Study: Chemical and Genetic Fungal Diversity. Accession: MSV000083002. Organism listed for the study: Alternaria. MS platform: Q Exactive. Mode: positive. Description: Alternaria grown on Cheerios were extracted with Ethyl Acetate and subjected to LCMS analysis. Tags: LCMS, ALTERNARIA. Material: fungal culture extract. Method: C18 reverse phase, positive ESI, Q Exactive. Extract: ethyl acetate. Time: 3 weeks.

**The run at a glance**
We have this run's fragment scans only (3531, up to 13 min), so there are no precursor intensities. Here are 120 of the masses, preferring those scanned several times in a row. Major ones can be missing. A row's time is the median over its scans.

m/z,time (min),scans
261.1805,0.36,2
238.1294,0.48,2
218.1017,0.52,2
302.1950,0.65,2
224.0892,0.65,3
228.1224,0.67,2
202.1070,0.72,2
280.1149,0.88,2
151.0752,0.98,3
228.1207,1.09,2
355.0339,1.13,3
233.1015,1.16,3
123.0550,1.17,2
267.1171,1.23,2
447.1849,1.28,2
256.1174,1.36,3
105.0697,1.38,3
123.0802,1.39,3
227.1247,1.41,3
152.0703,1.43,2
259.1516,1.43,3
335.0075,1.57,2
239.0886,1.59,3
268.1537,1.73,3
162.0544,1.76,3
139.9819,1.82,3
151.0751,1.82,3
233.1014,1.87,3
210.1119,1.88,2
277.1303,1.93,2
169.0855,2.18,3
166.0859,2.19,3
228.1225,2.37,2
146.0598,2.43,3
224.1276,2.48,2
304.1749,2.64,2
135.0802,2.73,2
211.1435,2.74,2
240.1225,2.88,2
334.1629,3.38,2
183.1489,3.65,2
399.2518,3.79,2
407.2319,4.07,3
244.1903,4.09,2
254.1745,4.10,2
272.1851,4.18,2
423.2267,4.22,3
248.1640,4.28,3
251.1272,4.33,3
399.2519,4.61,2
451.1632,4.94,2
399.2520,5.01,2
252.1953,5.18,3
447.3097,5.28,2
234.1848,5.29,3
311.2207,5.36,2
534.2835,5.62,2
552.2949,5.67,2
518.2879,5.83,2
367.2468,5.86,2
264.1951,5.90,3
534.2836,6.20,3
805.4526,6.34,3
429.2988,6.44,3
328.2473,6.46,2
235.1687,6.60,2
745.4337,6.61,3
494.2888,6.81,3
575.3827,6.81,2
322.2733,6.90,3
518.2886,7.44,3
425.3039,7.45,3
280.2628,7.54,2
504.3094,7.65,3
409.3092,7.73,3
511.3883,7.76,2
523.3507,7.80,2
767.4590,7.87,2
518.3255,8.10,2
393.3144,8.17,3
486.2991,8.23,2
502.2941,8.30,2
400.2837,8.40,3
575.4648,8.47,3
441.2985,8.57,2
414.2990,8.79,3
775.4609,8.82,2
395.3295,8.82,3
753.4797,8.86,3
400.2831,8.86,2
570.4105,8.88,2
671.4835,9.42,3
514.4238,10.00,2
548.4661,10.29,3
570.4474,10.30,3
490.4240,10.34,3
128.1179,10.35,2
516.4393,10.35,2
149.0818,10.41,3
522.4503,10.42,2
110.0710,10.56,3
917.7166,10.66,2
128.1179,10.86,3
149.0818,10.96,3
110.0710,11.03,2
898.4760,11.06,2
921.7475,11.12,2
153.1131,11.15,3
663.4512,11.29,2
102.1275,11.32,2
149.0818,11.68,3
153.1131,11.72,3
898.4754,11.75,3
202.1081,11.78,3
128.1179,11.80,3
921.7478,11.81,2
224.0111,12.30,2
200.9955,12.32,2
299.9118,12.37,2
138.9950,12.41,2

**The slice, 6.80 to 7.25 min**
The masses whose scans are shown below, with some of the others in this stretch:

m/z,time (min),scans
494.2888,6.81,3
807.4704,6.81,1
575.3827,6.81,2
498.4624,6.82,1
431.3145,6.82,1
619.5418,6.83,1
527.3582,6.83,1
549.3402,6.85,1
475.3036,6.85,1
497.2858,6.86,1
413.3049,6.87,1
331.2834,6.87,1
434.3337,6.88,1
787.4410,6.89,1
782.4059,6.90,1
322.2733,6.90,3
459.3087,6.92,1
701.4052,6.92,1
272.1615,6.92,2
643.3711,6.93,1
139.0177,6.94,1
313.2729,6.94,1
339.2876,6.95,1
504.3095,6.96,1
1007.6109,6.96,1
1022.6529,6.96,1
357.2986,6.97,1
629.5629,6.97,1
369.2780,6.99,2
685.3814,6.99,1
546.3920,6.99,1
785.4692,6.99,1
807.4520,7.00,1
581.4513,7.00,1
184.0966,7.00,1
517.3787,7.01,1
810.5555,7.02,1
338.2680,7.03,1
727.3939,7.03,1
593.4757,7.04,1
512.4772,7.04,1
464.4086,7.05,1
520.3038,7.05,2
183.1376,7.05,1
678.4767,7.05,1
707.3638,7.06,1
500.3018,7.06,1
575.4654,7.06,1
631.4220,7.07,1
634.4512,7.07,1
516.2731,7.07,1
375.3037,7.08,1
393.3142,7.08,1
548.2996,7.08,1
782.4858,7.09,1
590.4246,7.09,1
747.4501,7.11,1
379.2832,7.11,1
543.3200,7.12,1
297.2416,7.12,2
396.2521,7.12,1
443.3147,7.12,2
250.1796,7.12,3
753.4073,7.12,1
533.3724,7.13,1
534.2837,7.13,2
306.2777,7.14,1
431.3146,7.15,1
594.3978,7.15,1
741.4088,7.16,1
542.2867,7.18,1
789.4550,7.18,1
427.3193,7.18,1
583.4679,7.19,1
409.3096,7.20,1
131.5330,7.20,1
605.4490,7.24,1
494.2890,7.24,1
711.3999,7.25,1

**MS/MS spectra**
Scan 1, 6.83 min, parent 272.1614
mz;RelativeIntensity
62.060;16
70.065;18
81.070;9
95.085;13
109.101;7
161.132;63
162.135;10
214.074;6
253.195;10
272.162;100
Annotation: Likely formula C15H23NO2 ([M+Na]+, ion C15H23NNaO2+).
Fragment ions:
- 62.060 = C2H8NO+
- 70.065 = C4H8N+
- 81.070 = C6H9+ (C9H14NNaO2 lost)
- 95.085 = C7H11+ (C8H12NNaO2 lost)
- 109.101 = C8H13+ (C7H10NNaO2 lost)
- 161.132 = C12H17+ (C3H6NNaO2 lost)
- 272.162 = precursor

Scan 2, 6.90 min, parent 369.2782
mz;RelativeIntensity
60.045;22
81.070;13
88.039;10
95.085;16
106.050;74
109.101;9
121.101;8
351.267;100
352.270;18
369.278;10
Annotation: Ion formula probably C25H37O2+.
Fragment ions:
- 81.070 = C6H9+
- 95.085 = C7H11+
- 109.101 = C8H13+
- 121.101 = C9H13+
- 351.267 = C25H35O+ (H2O lost)
- 369.278 = precursor

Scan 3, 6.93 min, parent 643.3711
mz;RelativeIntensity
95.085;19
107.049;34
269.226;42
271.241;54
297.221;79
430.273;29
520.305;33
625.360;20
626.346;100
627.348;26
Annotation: Candidate ion formulas, none certain: C39H51N2O6+ 0.44; C31H55N4O8S+ 0.30; C37H52N2NaO6+ 0.14. Mass differences fit NH3 to 626.346, H2O to 625.360. Low-mass fragments fit 107.049 C7H7O+, 95.085 C7H11+.

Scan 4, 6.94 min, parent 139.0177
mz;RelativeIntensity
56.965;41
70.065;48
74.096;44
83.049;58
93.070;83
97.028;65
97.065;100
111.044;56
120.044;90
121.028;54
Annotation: Probably not a sample metabolite as such: calcium adduct ion, CaC4H7N2O+. This scan alone may not settle the call.

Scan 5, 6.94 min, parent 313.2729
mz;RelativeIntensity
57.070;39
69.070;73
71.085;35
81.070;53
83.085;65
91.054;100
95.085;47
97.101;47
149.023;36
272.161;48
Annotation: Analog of Methyl 12-hydroxyoctadecanoate (CCCCCCC(O)CCCCCCCCCCC(=O)OC); mass difference -2.0157, -H2. Formula C19H36O3, [M+H]+. Probably two fewer hydrogens (one more ring or double bond); the site is not known. The link is tentative.
Fragment ions:
- 57.070 = C4H9+
- 69.070 = C5H9+
- 71.085 = C5H11+
- 81.070 = C6H9+
- 83.085 = C6H11+
- 91.054 = C7H7+
- 95.085 = C7H11+
- 97.101 = C7H13+

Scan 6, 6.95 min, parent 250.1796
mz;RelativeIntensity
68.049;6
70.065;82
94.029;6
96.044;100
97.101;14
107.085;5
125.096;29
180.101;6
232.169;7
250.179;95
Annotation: Tentatively 1-(2,3-dihydro-1H-pyrrol-1-yl)-2-methyldec-8-ene-1,3-dione, CC=CCCCCC(=O)C(C)C(=O)N1C=CCC1 (C15H23NO2, [M+H]+). Likely class: Organooxygen compounds.
Chance of each structure for C15H23NO2 [M+H]+:
- 0.51 1-(2,3-dihydro-1H-pyrrol-1-yl)-2-methyldec-8-ene-1,3-dione, CC=CCCCCC(=O)C(C)C(=O)N1C=CCC1
- 0.49 not listed
Fragment ions:
- 68.049 = C4H6N+ (C11H18O2 lost)
- 70.065 = C4H8N+ (C11H16O2 lost)
- 94.029 = C5H4NO+ (C10H20O lost)
- 96.044 = C5H6NO+ (C10H18O lost)
- 97.101 = C7H13+ (C8H11NO2 lost)
- 107.085 = C8H11+ (C7H13NO2 lost)
- 125.096 = C8H13O+ (C7H11NO lost)
- 180.101 = C10H14NO2+ (C5H10 lost)
- 232.169 = C15H22NO+ (H2O lost)
- 250.179 = precursor

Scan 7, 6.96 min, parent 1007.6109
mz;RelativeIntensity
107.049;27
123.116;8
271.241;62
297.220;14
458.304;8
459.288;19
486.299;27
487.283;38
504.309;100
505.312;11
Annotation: Possibly a dimer of the ion at 504.309. Low-mass fragments fit 123.116 C9H15+, 107.049 C7H7O+.

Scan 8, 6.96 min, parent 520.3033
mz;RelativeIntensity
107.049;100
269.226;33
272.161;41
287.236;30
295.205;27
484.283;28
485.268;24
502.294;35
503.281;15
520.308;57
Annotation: Candidate ion formulas, none certain: C32H42NO5+ 0.84. Assuming C32H42NO5+: fragments: 502.294 C32H40NO4+, 485.268 C32H37O4+, 484.283 C32H38NO3+, 295.205 C21H27O+, 287.236 C20H31O+, 269.226 C20H29+, 107.049 C7H7O+. Mass differences fit H2O to 502.294, H2O + NH3 to 485.268, 2 H2O to 484.283.

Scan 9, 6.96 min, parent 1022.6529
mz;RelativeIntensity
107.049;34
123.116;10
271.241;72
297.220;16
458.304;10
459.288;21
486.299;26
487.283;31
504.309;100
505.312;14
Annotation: Low-mass fragments fit 123.116 C9H15+, 107.049 C7H7O+.

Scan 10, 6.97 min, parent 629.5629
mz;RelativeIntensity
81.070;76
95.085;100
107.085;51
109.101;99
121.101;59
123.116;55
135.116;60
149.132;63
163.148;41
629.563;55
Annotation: Candidate ion formulas, none certain: C45H73O+ 0.81. If right, neutral C45H72O, [M+H]+. Assuming C45H73O+: assigned ions: 163.148 C12H19+, 149.132 C11H17+, 135.116 C10H15+, 123.116 C9H15+, 121.101 C9H13+, 109.101 C8H13+, 107.085 C8H11+, 95.085 C7H11+, 81.070 C6H9+.

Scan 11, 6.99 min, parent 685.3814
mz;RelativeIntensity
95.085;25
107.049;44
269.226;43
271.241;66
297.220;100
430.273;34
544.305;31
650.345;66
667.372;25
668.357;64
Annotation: Candidate ion formulas, none certain: C33H57N4O9S+ 0.25; C41H53N2O7+ 0.22. Mass differences fit H2O to 667.372, H2O + NH3 to 650.345. Low-mass fragments fit 107.049 C7H7O+, 95.085 C7H11+.

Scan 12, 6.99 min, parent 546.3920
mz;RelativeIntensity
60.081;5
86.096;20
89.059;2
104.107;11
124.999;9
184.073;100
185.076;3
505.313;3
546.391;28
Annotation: Low-mass fragments fit 104.107 C5H14NO+, 86.096 C5H12N+.

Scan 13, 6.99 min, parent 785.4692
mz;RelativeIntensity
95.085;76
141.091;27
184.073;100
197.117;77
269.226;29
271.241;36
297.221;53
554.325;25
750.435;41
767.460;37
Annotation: Mass differences fit H2O to 767.460. Low-mass fragments fit 141.091 C8H13O2+, 95.085 C7H11+.

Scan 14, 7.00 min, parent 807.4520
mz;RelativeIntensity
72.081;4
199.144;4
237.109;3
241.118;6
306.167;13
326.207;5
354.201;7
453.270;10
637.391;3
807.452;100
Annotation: Low-mass fragments fit 72.081 C4H10N+.

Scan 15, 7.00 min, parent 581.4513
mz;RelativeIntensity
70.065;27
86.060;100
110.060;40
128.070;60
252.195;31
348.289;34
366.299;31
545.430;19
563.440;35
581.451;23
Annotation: Ion formula C33H61N2O6+; adduct and structure open.
Fragment ions:
- 70.065 = C4H8N+
- 86.060 = C4H8NO+
- 110.060 = C6H8NO+
- 128.070 = C6H10NO2+
- 252.195 = C15H26NO2+
- 348.289 = C22H38NO2+
- 366.299 = C22H40NO3+
- 545.430 = C33H57N2O4+ (2 H2O lost)
- 563.440 = C33H59N2O5+ (H2O lost)
- 581.451 = precursor

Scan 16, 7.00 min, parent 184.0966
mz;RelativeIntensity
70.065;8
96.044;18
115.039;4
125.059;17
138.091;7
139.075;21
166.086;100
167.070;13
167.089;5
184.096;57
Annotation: Likely formula C9H13NO3 ([M+H]+, ion C9H14NO3+).
Chance of each structure for C9H13NO3 [M+H]+:
- 0.16 3-Aipta, CC(=O)C1=C(O)C(C(C)C)NC1=O
- 0.84 not listed
Fragment ions:
- 70.065 = C4H8N+ (C5H6O3 lost)
- 96.044 = C5H6NO+ (C4H8O2 lost)
- 115.039 = C5H7O3+ (C4H7N lost)
- 125.059 = C7H9O2+ (C2H5NO lost)
- 138.091 = C8H12NO+ (CH2O2 lost)
- 139.075 = C8H11O2+ (CH3NO lost)
- 166.086 = C9H12NO2+ (H2O lost)
- 167.070 = C9H11O3+ (NH3 lost)
- 184.096 = precursor

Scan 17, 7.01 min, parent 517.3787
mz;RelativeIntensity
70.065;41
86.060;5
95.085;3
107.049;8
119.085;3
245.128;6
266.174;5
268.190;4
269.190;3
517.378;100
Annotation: Candidate ion formulas, none certain: C34H49N2O2+ 0.44. Low-mass fragments fit 119.085 C9H11+, 107.049 C7H7O+, 95.085 C7H11+, 86.060 C4H8NO+, 70.065 C4H8N+.

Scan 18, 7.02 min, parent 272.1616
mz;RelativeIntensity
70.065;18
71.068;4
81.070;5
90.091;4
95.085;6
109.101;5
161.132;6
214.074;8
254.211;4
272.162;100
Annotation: Likely formula C15H23NO2 ([M+Na]+, ion C15H23NNaO2+).
Fragment ions:
- 70.065 = C4H8N+
- 81.070 = C6H9+ (C9H14NNaO2 lost)
- 90.091 = C4H12NO+ (C11H11NaO lost)
- 95.085 = C7H11+ (C8H12NNaO2 lost)
- 109.101 = C8H13+ (C7H10NNaO2 lost)
- 161.132 = C12H17+ (C3H6NNaO2 lost)
- 272.162 = precursor

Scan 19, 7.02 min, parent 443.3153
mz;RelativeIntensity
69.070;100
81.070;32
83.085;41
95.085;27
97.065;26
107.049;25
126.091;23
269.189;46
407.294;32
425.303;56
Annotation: Ion formula C28H43O4+; adduct and structure open.
Fragment ions:
- 69.070 = C5H9+
- 81.070 = C6H9+
- 83.085 = C6H11+
- 95.085 = C7H11+
- 97.065 = C6H9O+
- 107.049 = C7H7O+
- 269.189 = C19H25O+ (C9H18O3 lost)
- 407.294 = C28H39O2+ (2 H2O lost)
- 425.303 = C28H41O3+ (H2O lost)

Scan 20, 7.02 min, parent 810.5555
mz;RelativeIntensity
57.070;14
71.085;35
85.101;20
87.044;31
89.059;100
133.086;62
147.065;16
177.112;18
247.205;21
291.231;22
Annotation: Tentatively CCCCCCCCCc1ccc(OCCOCCOCCOCCOCCOCCOCCOCCOCCOCCOCCOCCOCCO)cc1 or a related isomer (C41H76O14, [M+NH4]+).
Chance of each structure for C41H76O14 [M+NH4]+:
- 0.23 CCCCCCCCCc1ccc(OCCOCCOCCOCCOCCOCCOCCOCCOCCOCCOCCOCCOCCO)cc1
- 0.05 CCCCCCC(C)(C)c1ccc(OCCOCCOCCOCCOCCOCCOCCOCCOCCOCCOCCOCCOCCO)cc1
- 0.05 CCC(C)CCC(CC)c1ccc(OCCOCCOCCOCCOCCOCCOCCOCCOCCOCCOCCOCCOCCO)cc1
- 0.03 CCCCCC(C)(CC)c1ccc(OCCOCCOCCOCCOCCOCCOCCOCCOCCOCCOCCOCCOCCO)cc1
- 0.64 not listed
Fragment ions:
- 57.070 = C4H9+
- 71.085 = C5H11+
- 85.101 = C6H13+
- 87.044 = C4H7O2+
- 89.059 = C4H9O2+
- 133.086 = C6H13O3+
- 147.065 = C6H11O4+
- 177.112 = C8H17O4+
- 247.205 = C17H27O+
- 291.231 = C19H31O2+

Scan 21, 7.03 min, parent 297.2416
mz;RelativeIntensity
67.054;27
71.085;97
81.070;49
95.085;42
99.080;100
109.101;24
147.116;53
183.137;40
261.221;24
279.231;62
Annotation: Ion formula C18H33O3+; adduct and structure open.
Fragment ions:
- 67.054 = C5H7+
- 71.085 = C5H11+
- 81.070 = C6H9+
- 95.085 = C7H11+
- 99.080 = C6H11O+ (C12H22O2 lost)
- 109.101 = C8H13+ (C10H20O3 lost)
- 147.116 = C11H15+
- 183.137 = C11H19O2+ (C7H14O lost)
- 261.221 = C18H29O+ (2 H2O lost)
- 279.231 = C18H31O2+ (H2O lost)

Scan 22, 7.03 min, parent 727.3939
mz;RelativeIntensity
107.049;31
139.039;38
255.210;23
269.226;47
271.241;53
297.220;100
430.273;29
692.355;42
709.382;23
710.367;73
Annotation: Candidate ion formulas, none certain: C43H55N2O8+ 0.69. Assuming C43H55N2O8+: fragment formulas: 710.367 C43H52NO8+, 709.382 C43H53N2O7+, 692.355 C43H50NO7+, 430.273 C29H36NO2+, 297.220 C21H29O+, 271.241 C20H31+, 269.226 C20H29+, 255.210 C19H27+, 139.039 C7H7O3+, 107.049 C7H7O+. Mass differences fit NH3 to 710.367, H2O to 709.382, H2O + NH3 to 692.355.

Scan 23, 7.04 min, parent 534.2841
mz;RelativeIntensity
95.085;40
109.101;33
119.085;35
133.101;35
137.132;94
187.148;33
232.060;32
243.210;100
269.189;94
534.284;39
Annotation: Ion formula C32H40NO6+; adduct and structure open.
Fragment ions:
- 95.085 = C7H11+
- 109.101 = C8H13+
- 119.085 = C9H11+
- 133.101 = C10H13+
- 137.132 = C10H17+
- 187.148 = C14H19+
- 232.060 = C12H10NO4+
- 243.210 = C18H27+
- 269.189 = C19H25O+
- 534.284 = precursor

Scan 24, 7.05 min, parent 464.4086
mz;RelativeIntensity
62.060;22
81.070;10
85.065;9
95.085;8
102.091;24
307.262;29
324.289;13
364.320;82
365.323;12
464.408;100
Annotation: Likely formula C29H53NO3 ([M+H]+, ion C29H54NO3+). Likely class: Fatty Acyls.
Chance of each structure for C29H53NO3 [M+H]+:
- 0.20 CCCCCC=CCC=CCCCCCCCC(=O)OCCN1C(C)(C)CC(O)CC1(C)C (in silico)
- 0.80 not listed
Fragment ions:
- 62.060 = C2H8NO+
- 81.070 = C6H9+
- 85.065 = C5H9O+
- 95.085 = C7H11+
- 102.091 = C5H12NO+
- 307.262 = C20H35O2+ (C9H19NO lost)
- 324.289 = C20H38NO2+ (C9H16O lost)
- 364.320 = C23H42NO2+ (C6H12O lost)
- 464.408 = precursor

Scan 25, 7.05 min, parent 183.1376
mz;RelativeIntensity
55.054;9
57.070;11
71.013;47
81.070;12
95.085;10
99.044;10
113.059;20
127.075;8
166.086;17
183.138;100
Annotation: Likely formula C11H18O2 ([M+H]+, ion C11H19O2+).
Chance of each structure for C11H18O2 [M+H]+:
- 0.18 2-hexyl-2,3-dihydropyran-4-one, CCCCCCC1CC(=O)C=CO1
- 0.04 4-hexyl-3-hydroxycyclopent-2-en-1-one, CCCCCCC1CC(=O)C=C1O
- 0.04 3-methyl-2-pentyl-2,3-dihydropyran-4-one, CCCCCC1OC=CC(=O)C1C
- 0.04 2-methyl-2-pentyl-3H-pyran-4-one, CCCCCC1(C)CC(=O)C=CO1
- 0.70 not listed
Fragment ions:
- 55.054 = C4H7+ (C7H12O2 lost)
- 57.070 = C4H9+ (C7H10O2 lost)
- 71.013 = C3H3O2+ (C8H16 lost)
- 81.070 = C6H9+ (C5H10O2 lost)
- 95.085 = C7H11+ (C4H8O2 lost)
- 99.044 = C5H7O2+ (C6H12 lost)
- 113.059 = C6H9O2+ (C5H10 lost)
- 127.075 = C7H11O2+ (C4H8 lost)
- 183.138 = precursor

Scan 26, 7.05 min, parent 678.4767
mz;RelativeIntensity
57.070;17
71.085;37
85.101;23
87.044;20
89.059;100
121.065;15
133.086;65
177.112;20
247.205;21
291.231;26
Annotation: Tentatively CCCCCCCCCc1ccc(OCCOCCOCCOCCOCCOCCOCCOCCOCCOCCO)cc1 or a related isomer (C35H64O11, [M+NH4]+).
Chance of each structure for C35H64O11 [M+NH4]+:
- 0.17 CCCCCCCCCc1ccc(OCCOCCOCCOCCOCCOCCOCCOCCOCCOCCO)cc1
- 0.14 CCCCCCC(C)(C)c1ccc(OCCOCCOCCOCCOCCOCCOCCOCCOCCOCCO)cc1
- 0.06 CC(C)CC(C)CC(C)c1ccc(OCCOCCOCCOCCOCCOCCOCCOCCOCCOCCO)cc1
- 0.63 not listed
Fragment ions:
- 57.070 = C4H9+
- 71.085 = C5H11+
- 85.101 = C6H13+
- 87.044 = C4H7O2+
- 89.059 = C4H9O2+
- 121.065 = C8H9O+
- 133.086 = C6H13O3+
- 177.112 = C8H17O4+
- 247.205 = C17H27O+
- 291.231 = C19H31O2+

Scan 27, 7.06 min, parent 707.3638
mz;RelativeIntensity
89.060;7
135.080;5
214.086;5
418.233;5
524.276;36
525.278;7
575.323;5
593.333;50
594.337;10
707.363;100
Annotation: Low-mass fragments fit 135.080 C9H11O+, 89.060 C4H9O2+.

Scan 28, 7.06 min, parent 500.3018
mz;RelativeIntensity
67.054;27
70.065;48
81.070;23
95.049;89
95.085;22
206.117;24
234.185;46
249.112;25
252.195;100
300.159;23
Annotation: Candidate ion formulas, none certain: C26H46NO6S+ 0.51. If right, neutral C26H45NO6S, [M+H]+. Assuming C26H46NO6S+: peaks explained: 252.195 C15H26NO2+, 249.112 C14H17O4+, 234.185 C15H24NO+, 206.117 C12H16NO2+, 95.085 C7H11+, 95.049 C6H7O+, 81.070 C6H9+, 70.065 C4H8N+, 67.054 C5H7+.

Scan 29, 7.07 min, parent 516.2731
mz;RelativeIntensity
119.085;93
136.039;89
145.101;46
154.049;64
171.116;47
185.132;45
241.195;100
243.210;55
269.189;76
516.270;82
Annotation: Candidate ion formulas, none certain: C32H38NO5+ 0.76. Assuming C32H38NO5+: assigned product ions: 269.189 C19H25O+, 243.210 C18H27+, 241.195 C18H25+, 185.132 C14H17+, 171.116 C13H15+, 154.049 C7H8NO3+, 145.101 C11H13+, 136.039 C7H6NO2+, 119.085 C9H11+.

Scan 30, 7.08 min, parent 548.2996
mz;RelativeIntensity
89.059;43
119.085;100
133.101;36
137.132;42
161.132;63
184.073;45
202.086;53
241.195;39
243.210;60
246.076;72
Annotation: Low-mass fragments fit 161.132 C12H17+, 137.132 C10H17+, 133.101 C10H13+, 119.085 C9H11+, 89.059 C4H9O2+.

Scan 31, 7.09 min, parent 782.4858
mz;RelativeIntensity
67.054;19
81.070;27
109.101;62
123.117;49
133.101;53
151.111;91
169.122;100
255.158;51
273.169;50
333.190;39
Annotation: Low-mass fragments fit 169.122 C10H17O2+, 151.111 C10H15O+, 133.101 C10H13+, 123.117 C9H15+, 109.101 C8H13+, 81.070 C6H9+, 67.054 C5H7+.

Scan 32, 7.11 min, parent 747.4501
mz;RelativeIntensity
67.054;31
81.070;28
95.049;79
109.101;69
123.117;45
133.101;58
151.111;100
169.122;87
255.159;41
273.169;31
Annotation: Ion formula C38H67O14+; adduct and structure open.
Fragment ions:
- 67.054 = C5H7+
- 81.070 = C6H9+
- 95.049 = C6H7O+
- 109.101 = C8H13+
- 123.117 = C9H15+
- 133.101 = C10H13+
- 151.111 = C10H15O+
- 169.122 = C10H17O2+
- 255.159 = C14H23O4+
- 273.169 = C14H25O5+

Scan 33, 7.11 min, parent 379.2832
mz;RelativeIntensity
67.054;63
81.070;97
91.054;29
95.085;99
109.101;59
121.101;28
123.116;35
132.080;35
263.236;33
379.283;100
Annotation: Ion formula probably C23H39O4+.
Fragment ions:
- 67.054 = C5H7+
- 81.070 = C6H9+
- 91.054 = C7H7+
- 95.085 = C7H11+
- 109.101 = C8H13+
- 121.101 = C9H13+
- 123.116 = C9H15+
- 263.236 = C18H31O+ (C5H8O3 lost)
- 379.283 = precursor

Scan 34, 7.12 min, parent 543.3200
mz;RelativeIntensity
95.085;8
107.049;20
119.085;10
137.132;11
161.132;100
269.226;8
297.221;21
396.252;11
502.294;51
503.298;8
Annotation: Candidate ion formulas, none certain: C34H43N2O4+ 0.48. Low-mass fragments fit 161.132 C12H17+, 137.132 C10H17+, 119.085 C9H11+, 107.049 C7H7O+, 95.085 C7H11+.

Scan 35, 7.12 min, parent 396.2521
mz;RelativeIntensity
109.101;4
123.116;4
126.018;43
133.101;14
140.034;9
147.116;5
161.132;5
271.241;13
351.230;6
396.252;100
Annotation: Ion formula C25H34NO3+; adduct and structure open.
Fragment ions:
- 109.101 = C8H13+
- 123.116 = C9H15+
- 126.018 = C5H4NO3+
- 133.101 = C10H13+
- 140.034 = C6H6NO3+
- 147.116 = C11H15+
- 161.132 = C12H17+
- 271.241 = C20H31+ (C5H3NO3 lost)
- 351.230 = C24H31O2+ (CH3NO lost)
- 396.252 = precursor

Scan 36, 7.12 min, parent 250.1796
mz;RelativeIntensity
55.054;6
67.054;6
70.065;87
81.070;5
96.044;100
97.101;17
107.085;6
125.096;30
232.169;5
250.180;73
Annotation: Ion formula C15H24NO2+; adduct and structure open. Likely class: Organooxygen compounds.
Fragment ions:
- 55.054 = C4H7+ (C11H17NO2 lost)
- 67.054 = C5H7+ (C10H17NO2 lost)
- 70.065 = C4H8N+ (C11H16O2 lost)
- 81.070 = C6H9+ (C9H15NO2 lost)
- 96.044 = C5H6NO+ (C10H18O lost)
- 97.101 = C7H13+ (C8H11NO2 lost)
- 107.085 = C8H11+ (C7H13NO2 lost)
- 125.096 = C8H13O+ (C7H11NO lost)
- 232.169 = C15H22NO+ (H2O lost)
- 250.180 = precursor

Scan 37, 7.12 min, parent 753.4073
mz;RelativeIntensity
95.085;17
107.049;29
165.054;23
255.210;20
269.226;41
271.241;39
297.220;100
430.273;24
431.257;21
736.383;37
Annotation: Candidate ion formulas, none certain: C45H57N2O8+ 0.24. Low-mass fragments fit 107.049 C7H7O+, 95.085 C7H11+.

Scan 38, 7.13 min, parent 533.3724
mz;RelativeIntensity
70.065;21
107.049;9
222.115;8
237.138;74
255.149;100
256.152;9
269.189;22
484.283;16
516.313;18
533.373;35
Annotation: Candidate ion formulas, none certain: C34H49N2O3+ 0.41. Low-mass fragments fit 107.049 C7H7O+, 70.065 C4H8N+.

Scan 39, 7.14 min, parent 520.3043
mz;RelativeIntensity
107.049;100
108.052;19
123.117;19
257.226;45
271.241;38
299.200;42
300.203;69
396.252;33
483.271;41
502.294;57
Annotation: Likely formula C32H41NO5 ([M+H]+, ion C32H42NO5+).
Fragment ions:
- 107.049 = C7H7O+
- 123.117 = C9H15+
- 257.226 = C19H29+
- 271.241 = C20H31+
- 299.200 = C20H27O2+
- 396.252 = C25H34NO3+ (C7H8O2 lost)
- 502.294 = C32H40NO4+ (H2O lost)

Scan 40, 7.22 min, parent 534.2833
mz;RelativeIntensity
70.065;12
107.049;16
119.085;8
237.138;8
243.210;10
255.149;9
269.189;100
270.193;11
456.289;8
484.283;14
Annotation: Likely formula C32H39NO6 ([M+H]+, ion C32H40NO6+).
Fragment ions:
- 70.065 = C4H8N+
- 107.049 = C7H7O+
- 119.085 = C9H11+
- 243.210 = C18H27+
- 269.189 = C19H25O+
- 456.289 = C31H38NO2+ (CH2O4 lost)

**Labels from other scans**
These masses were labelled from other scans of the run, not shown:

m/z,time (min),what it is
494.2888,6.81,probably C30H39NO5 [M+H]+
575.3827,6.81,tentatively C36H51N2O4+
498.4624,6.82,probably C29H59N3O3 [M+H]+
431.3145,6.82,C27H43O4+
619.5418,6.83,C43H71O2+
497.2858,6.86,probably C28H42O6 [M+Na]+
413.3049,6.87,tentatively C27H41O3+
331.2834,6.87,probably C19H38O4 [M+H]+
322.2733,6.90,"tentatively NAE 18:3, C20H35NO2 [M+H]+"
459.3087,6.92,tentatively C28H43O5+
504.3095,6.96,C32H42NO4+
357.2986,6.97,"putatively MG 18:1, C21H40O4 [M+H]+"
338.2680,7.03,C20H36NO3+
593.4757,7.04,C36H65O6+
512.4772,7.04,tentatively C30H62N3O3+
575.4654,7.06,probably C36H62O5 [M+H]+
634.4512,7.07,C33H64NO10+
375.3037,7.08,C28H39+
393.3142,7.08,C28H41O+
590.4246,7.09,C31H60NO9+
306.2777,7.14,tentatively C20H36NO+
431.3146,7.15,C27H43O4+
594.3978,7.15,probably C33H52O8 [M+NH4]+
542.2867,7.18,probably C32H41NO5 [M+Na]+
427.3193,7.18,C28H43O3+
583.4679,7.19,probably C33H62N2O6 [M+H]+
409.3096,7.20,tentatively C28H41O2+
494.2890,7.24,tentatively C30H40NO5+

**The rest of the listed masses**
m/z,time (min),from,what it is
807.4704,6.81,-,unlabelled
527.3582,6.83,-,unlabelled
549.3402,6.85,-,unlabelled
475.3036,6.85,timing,probably [M+H]+ of the molecule that gives 497.2858 (C28H42O6)
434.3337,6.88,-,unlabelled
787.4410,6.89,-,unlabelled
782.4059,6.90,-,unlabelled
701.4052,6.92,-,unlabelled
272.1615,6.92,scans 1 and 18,probably C15H23NO2 [M+Na]+
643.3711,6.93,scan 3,unlabelled
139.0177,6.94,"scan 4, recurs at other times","probably a calcium adduct ion (perhaps background, or a peak's tail)"
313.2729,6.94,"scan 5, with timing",probably [M+H-H2O]+ of the molecule that gives 331.2834 (C19H38O4)
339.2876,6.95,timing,probably [M+H-H2O]+ of the molecule that gives 357.2986 (putatively MG 18:1)
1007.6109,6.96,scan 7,unlabelled
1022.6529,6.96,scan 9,unlabelled
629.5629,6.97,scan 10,unlabelled
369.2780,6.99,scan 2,tentatively C25H37O2+
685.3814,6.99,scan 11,unlabelled
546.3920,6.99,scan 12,unlabelled
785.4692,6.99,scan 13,unlabelled
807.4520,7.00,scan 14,unlabelled
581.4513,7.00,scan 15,C33H61N2O6+
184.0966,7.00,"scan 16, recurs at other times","probably C9H13NO3 [M+H]+ (perhaps background, or a peak's tail)"
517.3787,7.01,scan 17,unlabelled
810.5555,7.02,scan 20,"tentatively CCCCCCCCCc1ccc(OCCOCCOCCOCCOCCOCCOCCOCCOCCOCCOCCOCCOCCO)cc1 or an isomer, C41H76O14 [M+NH4]+, usually a lab contaminant"
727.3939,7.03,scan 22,unlabelled
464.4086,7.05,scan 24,probably C29H53NO3 [M+H]+
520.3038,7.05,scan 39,probably C32H41NO5 [M+H]+
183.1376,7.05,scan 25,probably C11H18O2 [M+H]+
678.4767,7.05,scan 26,"tentatively CCCCCCCCCc1ccc(OCCOCCOCCOCCOCCOCCOCCOCCOCCOCCO)cc1 or an isomer, C35H64O11 [M+NH4]+, usually a lab contaminant"
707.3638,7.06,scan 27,unlabelled
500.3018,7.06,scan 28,unlabelled
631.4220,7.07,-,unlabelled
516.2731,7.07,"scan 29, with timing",probably [M+H-H2O]+ of the molecule that gives 534.2837 (C32H39NO6)
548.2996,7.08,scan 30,unlabelled
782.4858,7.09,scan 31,unlabelled
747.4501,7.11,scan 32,C38H67O14+
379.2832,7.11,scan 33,tentatively C23H39O4+
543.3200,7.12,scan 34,unlabelled
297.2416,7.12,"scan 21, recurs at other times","C18H33O3+ (perhaps background, or a peak's tail)"
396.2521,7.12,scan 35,C25H34NO3+
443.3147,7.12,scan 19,C28H43O4+
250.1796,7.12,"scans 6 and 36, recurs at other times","tentatively 1-(2,3-dihydro-1H-pyrrol-1-yl)-2-methyldec-8-ene-1,3-dione, C15H23NO2 [M+H]+ (perhaps background, or a peak's tail)"
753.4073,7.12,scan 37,unlabelled
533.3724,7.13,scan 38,unlabelled
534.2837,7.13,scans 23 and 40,probably C32H39NO6 [M+H]+
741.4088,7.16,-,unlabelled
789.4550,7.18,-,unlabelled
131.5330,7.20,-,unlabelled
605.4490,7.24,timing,probably [M+Na]+ of the molecule that gives 583.4679 (C33H62N2O6)
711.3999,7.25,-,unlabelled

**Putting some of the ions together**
- At 6.86 min, 2 masses probably come from one molecule, C28H42O6: 497.2858 [M+Na]+ and 475.3036 [M+H]+.
- At 6.87 min, 2 masses probably come from one molecule, C19H38O4: 331.2834 [M+H]+ and 313.2729 [M+H-H2O]+.
- At 6.97 min, 2 masses probably come from one molecule, putatively MG 18:1 (C21H40O4): 357.2986 [M+H]+ and 339.2876 [M+H-H2O]+.
- At 7.13 min, 2 masses probably come from one molecule, C32H39NO6: 534.2837 [M+H]+ and 516.2731 [M+H-H2O]+.
- At 7.19 min, 2 masses probably come from one molecule, C33H62N2O6: 583.4679 [M+H]+ and 605.4490 [M+Na]+.